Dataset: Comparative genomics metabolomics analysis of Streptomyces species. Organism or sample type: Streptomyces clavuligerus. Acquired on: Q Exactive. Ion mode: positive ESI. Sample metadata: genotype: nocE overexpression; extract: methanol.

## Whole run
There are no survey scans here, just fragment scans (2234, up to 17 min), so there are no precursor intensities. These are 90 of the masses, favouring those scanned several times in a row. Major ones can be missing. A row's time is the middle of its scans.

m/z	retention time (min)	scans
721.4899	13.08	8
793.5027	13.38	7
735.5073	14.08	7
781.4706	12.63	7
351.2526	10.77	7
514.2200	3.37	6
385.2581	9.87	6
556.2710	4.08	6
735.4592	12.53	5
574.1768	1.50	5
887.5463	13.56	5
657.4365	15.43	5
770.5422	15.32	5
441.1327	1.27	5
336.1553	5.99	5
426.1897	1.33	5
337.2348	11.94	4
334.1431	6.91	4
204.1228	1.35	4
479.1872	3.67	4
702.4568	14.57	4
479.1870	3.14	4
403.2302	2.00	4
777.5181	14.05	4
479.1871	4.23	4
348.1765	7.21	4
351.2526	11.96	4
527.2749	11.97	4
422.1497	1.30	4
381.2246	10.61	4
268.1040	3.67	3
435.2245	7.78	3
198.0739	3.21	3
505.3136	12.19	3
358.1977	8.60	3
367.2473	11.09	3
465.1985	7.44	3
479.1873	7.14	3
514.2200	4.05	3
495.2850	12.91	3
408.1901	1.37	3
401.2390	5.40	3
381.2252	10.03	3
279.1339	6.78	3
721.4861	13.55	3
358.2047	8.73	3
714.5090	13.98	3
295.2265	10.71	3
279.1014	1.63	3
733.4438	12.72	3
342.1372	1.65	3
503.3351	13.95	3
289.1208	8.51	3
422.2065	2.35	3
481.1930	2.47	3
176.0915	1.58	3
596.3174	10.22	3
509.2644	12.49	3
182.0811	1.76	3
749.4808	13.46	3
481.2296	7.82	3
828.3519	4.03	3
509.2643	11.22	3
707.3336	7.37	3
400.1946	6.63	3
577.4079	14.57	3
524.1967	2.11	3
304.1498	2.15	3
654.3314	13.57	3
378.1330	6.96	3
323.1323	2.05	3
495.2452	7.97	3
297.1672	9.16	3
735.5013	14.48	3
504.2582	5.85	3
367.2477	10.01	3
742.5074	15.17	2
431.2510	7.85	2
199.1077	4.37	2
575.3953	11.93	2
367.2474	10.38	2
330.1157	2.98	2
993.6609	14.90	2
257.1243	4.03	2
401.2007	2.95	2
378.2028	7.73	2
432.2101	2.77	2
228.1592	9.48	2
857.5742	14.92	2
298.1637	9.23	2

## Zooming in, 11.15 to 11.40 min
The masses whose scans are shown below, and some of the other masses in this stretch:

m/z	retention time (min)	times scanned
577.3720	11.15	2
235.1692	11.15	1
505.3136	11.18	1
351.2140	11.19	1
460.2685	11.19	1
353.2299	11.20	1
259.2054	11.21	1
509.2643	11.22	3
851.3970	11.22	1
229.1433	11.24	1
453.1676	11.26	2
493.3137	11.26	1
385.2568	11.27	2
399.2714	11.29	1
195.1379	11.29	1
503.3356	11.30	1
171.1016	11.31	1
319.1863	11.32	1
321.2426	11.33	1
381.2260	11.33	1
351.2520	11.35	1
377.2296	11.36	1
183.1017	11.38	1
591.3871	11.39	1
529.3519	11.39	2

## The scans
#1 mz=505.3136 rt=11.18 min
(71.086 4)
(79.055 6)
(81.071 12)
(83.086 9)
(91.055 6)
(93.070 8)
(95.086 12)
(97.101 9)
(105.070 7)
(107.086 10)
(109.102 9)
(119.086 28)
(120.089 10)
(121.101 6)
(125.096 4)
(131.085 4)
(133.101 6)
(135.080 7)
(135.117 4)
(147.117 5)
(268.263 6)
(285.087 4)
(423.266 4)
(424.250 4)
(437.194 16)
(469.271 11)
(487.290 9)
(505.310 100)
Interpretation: Fragments with one fitting formula: 147.117 C11H15+, 135.117 C10H15+, 135.080 C9H11O+, 133.101 C10H13+, 131.085 C10H11+, 125.096 C8H13O+, 121.101 C9H13+, 119.086 C9H11+, 109.102 C8H13+, 107.086 C8H11+, 105.070 C8H9+, 97.101 C7H13+, 95.086 C7H11+, 93.070 C7H9+, 91.055 C7H7+, 83.086 C6H11+, 81.071 C6H9+, 79.055 C6H7+, 71.086 C5H11+. Possible markers: 91.055 (benzyl or tropylium). Formula: undetermined. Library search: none.

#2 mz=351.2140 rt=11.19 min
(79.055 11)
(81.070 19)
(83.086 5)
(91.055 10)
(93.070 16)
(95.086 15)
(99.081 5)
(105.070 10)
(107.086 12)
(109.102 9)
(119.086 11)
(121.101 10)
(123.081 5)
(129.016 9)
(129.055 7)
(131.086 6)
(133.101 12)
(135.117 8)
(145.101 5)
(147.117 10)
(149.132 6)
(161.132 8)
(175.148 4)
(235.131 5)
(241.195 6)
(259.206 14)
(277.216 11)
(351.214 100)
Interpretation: Likely formula C18H32O5 ([M+Na]+, ion C18H32NaO5+). A better scan would help confirm this.
Assigned peaks:
79.055 C6H7+
81.070 C6H9+
83.086 C6H11+
91.055 C7H7+
93.070 C7H9+
95.086 C7H11+
99.081 C6H11O+
105.070 C8H9+
107.086 C8H11+
109.102 C8H13+
119.086 C9H11+
121.101 C9H13+
123.081 C8H11O+
129.016 C3H6NaO4+
129.055 C6H9O3+
131.086 C10H11+
133.101 C10H13+
135.117 C10H15+
145.101 C11H13+
147.117 C11H15+
149.132 C11H17+
161.132 C12H17+
175.148 C13H19+
235.131 C12H20NaO3+
259.206 C18H27O+
277.216 C18H29O2+
351.214 C18H32NaO5+ precursor

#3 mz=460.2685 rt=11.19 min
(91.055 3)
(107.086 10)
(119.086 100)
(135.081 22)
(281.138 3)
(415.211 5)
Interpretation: Formula candidates: C26H38NO6+ 0.80. Under C26H38NO6+: assigned ions: 415.211 C24H31O6+, 135.081 C9H11O+, 119.086 C9H11+, 107.086 C8H11+. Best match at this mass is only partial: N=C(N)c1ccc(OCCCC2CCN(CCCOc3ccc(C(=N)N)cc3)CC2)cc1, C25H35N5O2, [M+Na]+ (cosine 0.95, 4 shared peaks).

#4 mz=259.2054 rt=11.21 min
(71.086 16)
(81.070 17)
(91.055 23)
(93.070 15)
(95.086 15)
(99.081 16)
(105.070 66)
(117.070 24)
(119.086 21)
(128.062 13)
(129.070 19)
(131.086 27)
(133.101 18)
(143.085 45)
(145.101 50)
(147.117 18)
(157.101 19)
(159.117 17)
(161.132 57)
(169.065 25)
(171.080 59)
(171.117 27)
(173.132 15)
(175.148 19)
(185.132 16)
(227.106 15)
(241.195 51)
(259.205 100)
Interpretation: Ion formula C18H27O+; adduct and structure open. Class: Fatty Acyls.
Assigned peaks:
71.086 C5H11+
81.070 C6H9+
91.055 C7H7+
93.070 C7H9+
95.086 C7H11+
99.081 C6H11O+
105.070 C8H9+
117.070 C9H9+
119.086 C9H11+
128.062 C10H8+•
129.070 C10H9+
131.086 C10H11+
133.101 C10H13+
143.085 C11H11+
145.101 C11H13+
147.117 C11H15+
157.101 C12H13+
159.117 C12H15+
161.132 C12H17+
171.117 C13H15+
173.132 C13H17+
175.148 C13H19+
185.132 C14H17+
241.195 C18H25+
259.205 C18H27O+ precursor

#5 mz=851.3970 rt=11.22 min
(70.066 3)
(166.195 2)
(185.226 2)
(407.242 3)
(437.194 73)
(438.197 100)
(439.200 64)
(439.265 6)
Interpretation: Ion formula probably C48H60NaO12+.
Assigned peaks:
437.194 C24H30NaO6+
439.265 C31H35O2+

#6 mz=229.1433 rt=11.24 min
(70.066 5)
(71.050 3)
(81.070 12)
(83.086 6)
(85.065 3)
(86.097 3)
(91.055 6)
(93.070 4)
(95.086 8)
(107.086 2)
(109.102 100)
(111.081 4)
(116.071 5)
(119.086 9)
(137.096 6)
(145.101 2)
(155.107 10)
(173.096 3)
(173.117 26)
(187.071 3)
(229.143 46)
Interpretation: Likely formula C12H20O4 ([M+H]+, ion C12H21O4+).
Assigned peaks:
81.070 C6H9+
83.086 C6H11+
91.055 C7H7+
95.086 C7H11+
109.102 C8H13+
119.086 C9H11+
137.096 C9H13O+
155.107 C9H15O2+
173.117 C9H17O3+
229.143 C12H21O4+ precursor

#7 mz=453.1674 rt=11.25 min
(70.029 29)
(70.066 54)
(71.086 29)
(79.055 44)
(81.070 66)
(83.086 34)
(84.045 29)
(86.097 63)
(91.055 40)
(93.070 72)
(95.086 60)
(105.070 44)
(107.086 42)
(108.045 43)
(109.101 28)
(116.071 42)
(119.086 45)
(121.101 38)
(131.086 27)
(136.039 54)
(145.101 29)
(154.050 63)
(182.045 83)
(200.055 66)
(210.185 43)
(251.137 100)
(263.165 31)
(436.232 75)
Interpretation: Fragments with one fitting formula: 154.050 C7H8NO3+, 145.101 C11H13+, 131.086 C10H11+, 121.101 C9H13+, 119.086 C9H11+, 116.071 C5H10NO2+, 109.101 C8H13+, 108.045 C6H6NO+, 107.086 C8H11+, 105.070 C8H9+, 95.086 C7H11+, 93.070 C7H9+, 91.055 C7H7+, 86.097 C5H12N+, 84.045 C4H6NO+, 83.086 C6H11+, 81.070 C6H9+, 79.055 C6H7+, 70.066 C4H8N+, 70.029 C3H4NO+. Possible markers: 91.055 (benzyl or tropylium), 86.097 (leucine or isoleucine immonium), 84.045 (glutamate or glutamine fragment). Formula: undetermined. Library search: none.

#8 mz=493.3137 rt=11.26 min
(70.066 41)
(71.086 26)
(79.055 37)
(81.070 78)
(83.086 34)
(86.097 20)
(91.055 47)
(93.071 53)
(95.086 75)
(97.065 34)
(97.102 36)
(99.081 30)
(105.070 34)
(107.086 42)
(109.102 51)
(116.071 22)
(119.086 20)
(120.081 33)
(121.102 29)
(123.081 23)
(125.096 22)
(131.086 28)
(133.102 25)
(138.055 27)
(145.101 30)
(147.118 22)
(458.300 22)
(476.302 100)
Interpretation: Fragments with one fitting formula: 147.118 C11H15+, 145.101 C11H13+, 133.102 C10H13+, 131.086 C10H11+, 125.096 C8H13O+, 123.081 C8H11O+, 121.102 C9H13+, 120.081 C8H10N+, 119.086 C9H11+, 109.102 C8H13+, 107.086 C8H11+, 105.070 C8H9+, 99.081 C6H11O+, 97.102 C7H13+, 97.065 C6H9O+, 95.086 C7H11+, 93.071 C7H9+, 91.055 C7H7+, 86.097 C5H12N+, 83.086 C6H11+, 81.070 C6H9+, 79.055 C6H7+, 71.086 C5H11+, 70.066 C4H8N+. Possible markers: 120.081 (phenylalanine immonium), 91.055 (benzyl or tropylium), 86.097 (leucine or isoleucine immonium). Formula: undetermined. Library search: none.

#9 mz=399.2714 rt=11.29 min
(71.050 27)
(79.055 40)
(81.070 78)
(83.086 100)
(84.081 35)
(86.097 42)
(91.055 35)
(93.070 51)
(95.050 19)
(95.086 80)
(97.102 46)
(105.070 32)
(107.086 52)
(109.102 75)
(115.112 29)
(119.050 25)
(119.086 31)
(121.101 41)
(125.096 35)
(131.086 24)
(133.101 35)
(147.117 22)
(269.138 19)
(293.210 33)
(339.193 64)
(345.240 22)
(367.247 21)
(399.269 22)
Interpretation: Mass differences fit CH4O to 367.247, 3 H2O to 345.240. Fragments with one fitting formula: 147.117 C11H15+, 133.101 C10H13+, 131.086 C10H11+, 125.096 C8H13O+, 121.101 C9H13+, 119.086 C9H11+, 115.112 C7H15O+, 109.102 C8H13+, 107.086 C8H11+, 105.070 C8H9+, 97.102 C7H13+, 95.086 C7H11+, 95.050 C6H7O+, 93.070 C7H9+, 91.055 C7H7+, 86.097 C5H12N+, 84.081 C5H10N+, 83.086 C6H11+, 81.070 C6H9+, 79.055 C6H7+. Possible markers: 91.055 (benzyl or tropylium), 86.097 (leucine or isoleucine immonium), 84.081 (lysine or pipecolate immonium). Formula: undetermined. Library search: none.

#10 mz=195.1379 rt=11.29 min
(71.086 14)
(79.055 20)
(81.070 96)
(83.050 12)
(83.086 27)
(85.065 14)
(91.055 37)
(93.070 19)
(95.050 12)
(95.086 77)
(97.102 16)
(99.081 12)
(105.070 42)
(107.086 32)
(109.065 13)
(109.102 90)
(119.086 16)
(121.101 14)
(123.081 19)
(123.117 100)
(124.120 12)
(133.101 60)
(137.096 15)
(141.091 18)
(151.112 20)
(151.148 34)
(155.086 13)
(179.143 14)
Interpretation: Ion formula C12H19O2+; adduct and structure open.
Assigned peaks:
71.086 C5H11+
79.055 C6H7+
81.070 C6H9+
83.050 C5H7O+
83.086 C6H11+
85.065 C5H9O+
91.055 C7H7+
93.070 C7H9+
95.050 C6H7O+
95.086 C7H11+
97.102 C7H13+
99.081 C6H11O+
105.070 C8H9+
107.086 C8H11+
109.065 C7H9O+
109.102 C8H13+
119.086 C9H11+
121.101 C9H13+
123.081 C8H11O+
123.117 C9H15+
133.101 C10H13+
137.096 C9H13O+
141.091 C8H13O2+
151.112 C10H15O+
151.148 C11H19+

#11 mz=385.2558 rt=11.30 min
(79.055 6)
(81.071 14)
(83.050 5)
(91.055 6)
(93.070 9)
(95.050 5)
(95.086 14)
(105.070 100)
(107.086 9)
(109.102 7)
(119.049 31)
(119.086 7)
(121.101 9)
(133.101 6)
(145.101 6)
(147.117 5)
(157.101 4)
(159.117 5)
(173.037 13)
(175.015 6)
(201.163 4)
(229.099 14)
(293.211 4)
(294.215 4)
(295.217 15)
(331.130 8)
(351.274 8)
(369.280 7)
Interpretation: Fragments with one fitting formula: 147.117 C11H15+, 145.101 C11H13+, 133.101 C10H13+, 121.101 C9H13+, 119.086 C9H11+, 109.102 C8H13+, 107.086 C8H11+, 105.070 C8H9+, 95.086 C7H11+, 95.050 C6H7O+, 93.070 C7H9+, 91.055 C7H7+, 81.071 C6H9+, 79.055 C6H7+. Formula candidates: C25H37OS+ 0.35. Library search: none.

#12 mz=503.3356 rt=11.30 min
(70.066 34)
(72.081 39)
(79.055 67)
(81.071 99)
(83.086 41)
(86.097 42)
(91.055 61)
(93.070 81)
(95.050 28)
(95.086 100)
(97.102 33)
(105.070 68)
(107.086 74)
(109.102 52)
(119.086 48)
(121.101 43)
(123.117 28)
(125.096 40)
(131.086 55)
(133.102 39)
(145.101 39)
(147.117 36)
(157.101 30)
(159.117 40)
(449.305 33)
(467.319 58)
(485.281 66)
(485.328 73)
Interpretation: Mass differences fit 3 H2O to 449.305. Fragments with one fitting formula: 159.117 C12H15+, 157.101 C12H13+, 147.117 C11H15+, 145.101 C11H13+, 133.102 C10H13+, 131.086 C10H11+, 125.096 C8H13O+, 123.117 C9H15+, 121.101 C9H13+, 119.086 C9H11+, 109.102 C8H13+, 107.086 C8H11+, 105.070 C8H9+, 97.102 C7H13+, 95.086 C7H11+, 95.050 C6H7O+, 93.070 C7H9+, 91.055 C7H7+, 86.097 C5H12N+, 83.086 C6H11+, 81.071 C6H9+, 79.055 C6H7+, 72.081 C4H10N+, 70.066 C4H8N+. Possible markers: 91.055 (benzyl or tropylium), 86.097 (leucine or isoleucine immonium), 70.066 (proline immonium). Formula: undetermined. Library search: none.

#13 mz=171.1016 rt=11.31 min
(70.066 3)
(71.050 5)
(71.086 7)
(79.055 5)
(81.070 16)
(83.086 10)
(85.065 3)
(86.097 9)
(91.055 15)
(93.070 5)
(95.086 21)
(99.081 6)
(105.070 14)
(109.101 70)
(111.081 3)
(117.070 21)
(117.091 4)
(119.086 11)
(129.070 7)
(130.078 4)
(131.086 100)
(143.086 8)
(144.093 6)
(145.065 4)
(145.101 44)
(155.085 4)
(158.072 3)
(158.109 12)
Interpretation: Likely formula C9H14O3 ([M+H]+, ion C9H15O3+).

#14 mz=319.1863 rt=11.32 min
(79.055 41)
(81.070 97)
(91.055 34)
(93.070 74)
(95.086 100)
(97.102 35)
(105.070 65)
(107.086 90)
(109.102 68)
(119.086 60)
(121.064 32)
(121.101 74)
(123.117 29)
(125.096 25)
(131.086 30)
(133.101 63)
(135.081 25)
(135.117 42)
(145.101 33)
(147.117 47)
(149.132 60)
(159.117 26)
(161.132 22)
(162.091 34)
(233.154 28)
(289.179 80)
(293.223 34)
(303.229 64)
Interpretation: Fragments with one fitting formula: 161.132 C12H17+, 149.132 C11H17+, 147.117 C11H15+, 135.117 C10H15+, 135.081 C9H11O+, 133.101 C10H13+, 125.096 C8H13O+, 123.117 C9H15+, 121.101 C9H13+, 119.086 C9H11+, 109.102 C8H13+, 107.086 C8H11+, 105.070 C8H9+, 97.102 C7H13+, 95.086 C7H11+, 93.070 C7H9+, 91.055 C7H7+, 81.070 C6H9+, 79.055 C6H7+. Possible markers: 91.055 (benzyl or tropylium). Formula candidates: C14H27N2O6+ 0.40. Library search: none.

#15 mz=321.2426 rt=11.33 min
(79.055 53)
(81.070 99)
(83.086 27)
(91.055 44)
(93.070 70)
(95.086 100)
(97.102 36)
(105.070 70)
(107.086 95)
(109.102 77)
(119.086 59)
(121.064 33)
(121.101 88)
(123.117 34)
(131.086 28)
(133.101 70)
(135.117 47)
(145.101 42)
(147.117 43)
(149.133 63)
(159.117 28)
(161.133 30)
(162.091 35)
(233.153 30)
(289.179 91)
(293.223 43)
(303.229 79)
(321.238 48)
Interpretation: Ion formula C20H33O3+; adduct and structure open.
Assigned peaks:
79.055 C6H7+
81.070 C6H9+
83.086 C6H11+
91.055 C7H7+
93.070 C7H9+
95.086 C7H11+
97.102 C7H13+
105.070 C8H9+
107.086 C8H11+
109.102 C8H13+
119.086 C9H11+
121.064 C8H9O+
121.101 C9H13+
123.117 C9H15+
131.086 C10H11+
133.101 C10H13+
135.117 C10H15+
145.101 C11H13+
147.117 C11H15+
149.133 C11H17+
159.117 C12H15+
161.133 C12H17+
233.153 C15H21O2+

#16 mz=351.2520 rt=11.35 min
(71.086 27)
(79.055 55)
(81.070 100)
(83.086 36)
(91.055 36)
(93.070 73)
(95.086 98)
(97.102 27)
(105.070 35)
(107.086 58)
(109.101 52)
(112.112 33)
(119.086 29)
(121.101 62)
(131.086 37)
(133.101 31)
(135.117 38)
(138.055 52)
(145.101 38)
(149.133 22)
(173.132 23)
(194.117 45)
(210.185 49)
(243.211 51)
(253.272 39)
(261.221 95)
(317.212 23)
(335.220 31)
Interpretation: Tentatively the lipid FA 18:3 ester of lactic acid (C21H34O4, [M+H]+).
Assigned peaks:
71.086 C5H11+
79.055 C6H7+
81.070 C6H9+
83.086 C6H11+
91.055 C7H7+
93.070 C7H9+
95.086 C7H11+
97.102 C7H13+
105.070 C8H9+
107.086 C8H11+
109.101 C8H13+
119.086 C9H11+
121.101 C9H13+
131.086 C10H11+
133.101 C10H13+
135.117 C10H15+
145.101 C11H13+
149.133 C11H17+
173.132 C13H17+
243.211 C18H27+
261.221 C18H29O+
317.212 C20H29O3+

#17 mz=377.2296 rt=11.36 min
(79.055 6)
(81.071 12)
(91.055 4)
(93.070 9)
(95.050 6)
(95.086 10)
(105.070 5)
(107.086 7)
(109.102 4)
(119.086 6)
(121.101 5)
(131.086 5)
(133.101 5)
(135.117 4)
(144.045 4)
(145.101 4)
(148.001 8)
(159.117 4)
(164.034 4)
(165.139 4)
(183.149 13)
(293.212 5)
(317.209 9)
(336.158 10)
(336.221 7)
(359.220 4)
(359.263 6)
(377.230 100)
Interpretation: Ion formula probably C20H34NaO5+.
Assigned peaks:
79.055 C6H7+
81.071 C6H9+
91.055 C7H7+
93.070 C7H9+
95.050 C6H7O+
95.086 C7H11+
105.070 C8H9+
107.086 C8H11+
109.102 C8H13+
119.086 C9H11+
121.101 C9H13+
131.086 C10H11+
133.101 C10H13+
135.117 C10H15+
145.101 C11H13+
159.117 C12H15+
293.212 C18H29O3+
317.209 C18H30NaO3+
359.220 C20H32NaO4+
377.230 C20H34NaO5+ precursor

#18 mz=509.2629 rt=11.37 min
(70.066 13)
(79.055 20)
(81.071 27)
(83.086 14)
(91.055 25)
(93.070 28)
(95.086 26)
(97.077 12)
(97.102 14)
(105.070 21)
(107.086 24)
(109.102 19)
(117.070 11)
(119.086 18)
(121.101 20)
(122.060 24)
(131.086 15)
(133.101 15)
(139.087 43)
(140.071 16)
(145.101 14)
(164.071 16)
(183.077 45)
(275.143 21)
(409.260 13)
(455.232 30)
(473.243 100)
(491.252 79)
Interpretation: Likely formula C29H36N2O6 ([M+H]+, ion C29H37N2O6+). Class: Prenol lipids.
Assigned peaks:
70.066 C4H8N+
79.055 C6H7+
81.071 C6H9+
83.086 C6H11+
91.055 C7H7+
93.070 C7H9+
95.086 C7H11+
97.077 C5H9N2+
97.102 C7H13+
105.070 C8H9+
107.086 C8H11+
109.102 C8H13+
117.070 C9H9+
119.086 C9H11+
121.101 C9H13+
122.060 C7H8NO+
131.086 C10H11+
133.101 C10H13+
139.087 C7H11N2O+
140.071 C7H10NO2+
145.101 C11H13+
164.071 C9H10NO2+
183.077 C8H11N2O3+
275.143 C20H19O+
455.232 C29H31N2O3+
473.243 C29H33N2O4+

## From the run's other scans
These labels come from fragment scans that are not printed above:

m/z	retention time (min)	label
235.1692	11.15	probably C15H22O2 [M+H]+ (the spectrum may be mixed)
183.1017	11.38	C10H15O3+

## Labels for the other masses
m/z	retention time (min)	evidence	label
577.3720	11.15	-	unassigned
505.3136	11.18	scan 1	unassigned
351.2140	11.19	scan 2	probably C18H32O5 [M+Na]+
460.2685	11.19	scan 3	unassigned
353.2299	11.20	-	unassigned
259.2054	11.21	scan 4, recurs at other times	C18H27O+ (perhaps background, or a peak's tail)
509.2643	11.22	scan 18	probably C29H36N2O6 [M+H]+
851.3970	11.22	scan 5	tentatively C48H60NaO12+
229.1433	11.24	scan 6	probably C12H20O4 [M+H]+
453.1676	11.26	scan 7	unassigned
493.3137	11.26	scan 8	unassigned
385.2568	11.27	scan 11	unassigned
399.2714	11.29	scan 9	unassigned
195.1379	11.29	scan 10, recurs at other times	C12H19O2+ (perhaps background, or a peak's tail)
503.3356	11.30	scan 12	unassigned
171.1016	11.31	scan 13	probably C9H14O3 [M+H]+
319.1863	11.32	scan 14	unassigned
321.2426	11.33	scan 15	C20H33O3+
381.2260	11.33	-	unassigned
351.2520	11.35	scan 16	tentatively FA 18:3 ester of lactic acid, C21H34O4 [M+H]+
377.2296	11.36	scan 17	tentatively C20H34NaO5+
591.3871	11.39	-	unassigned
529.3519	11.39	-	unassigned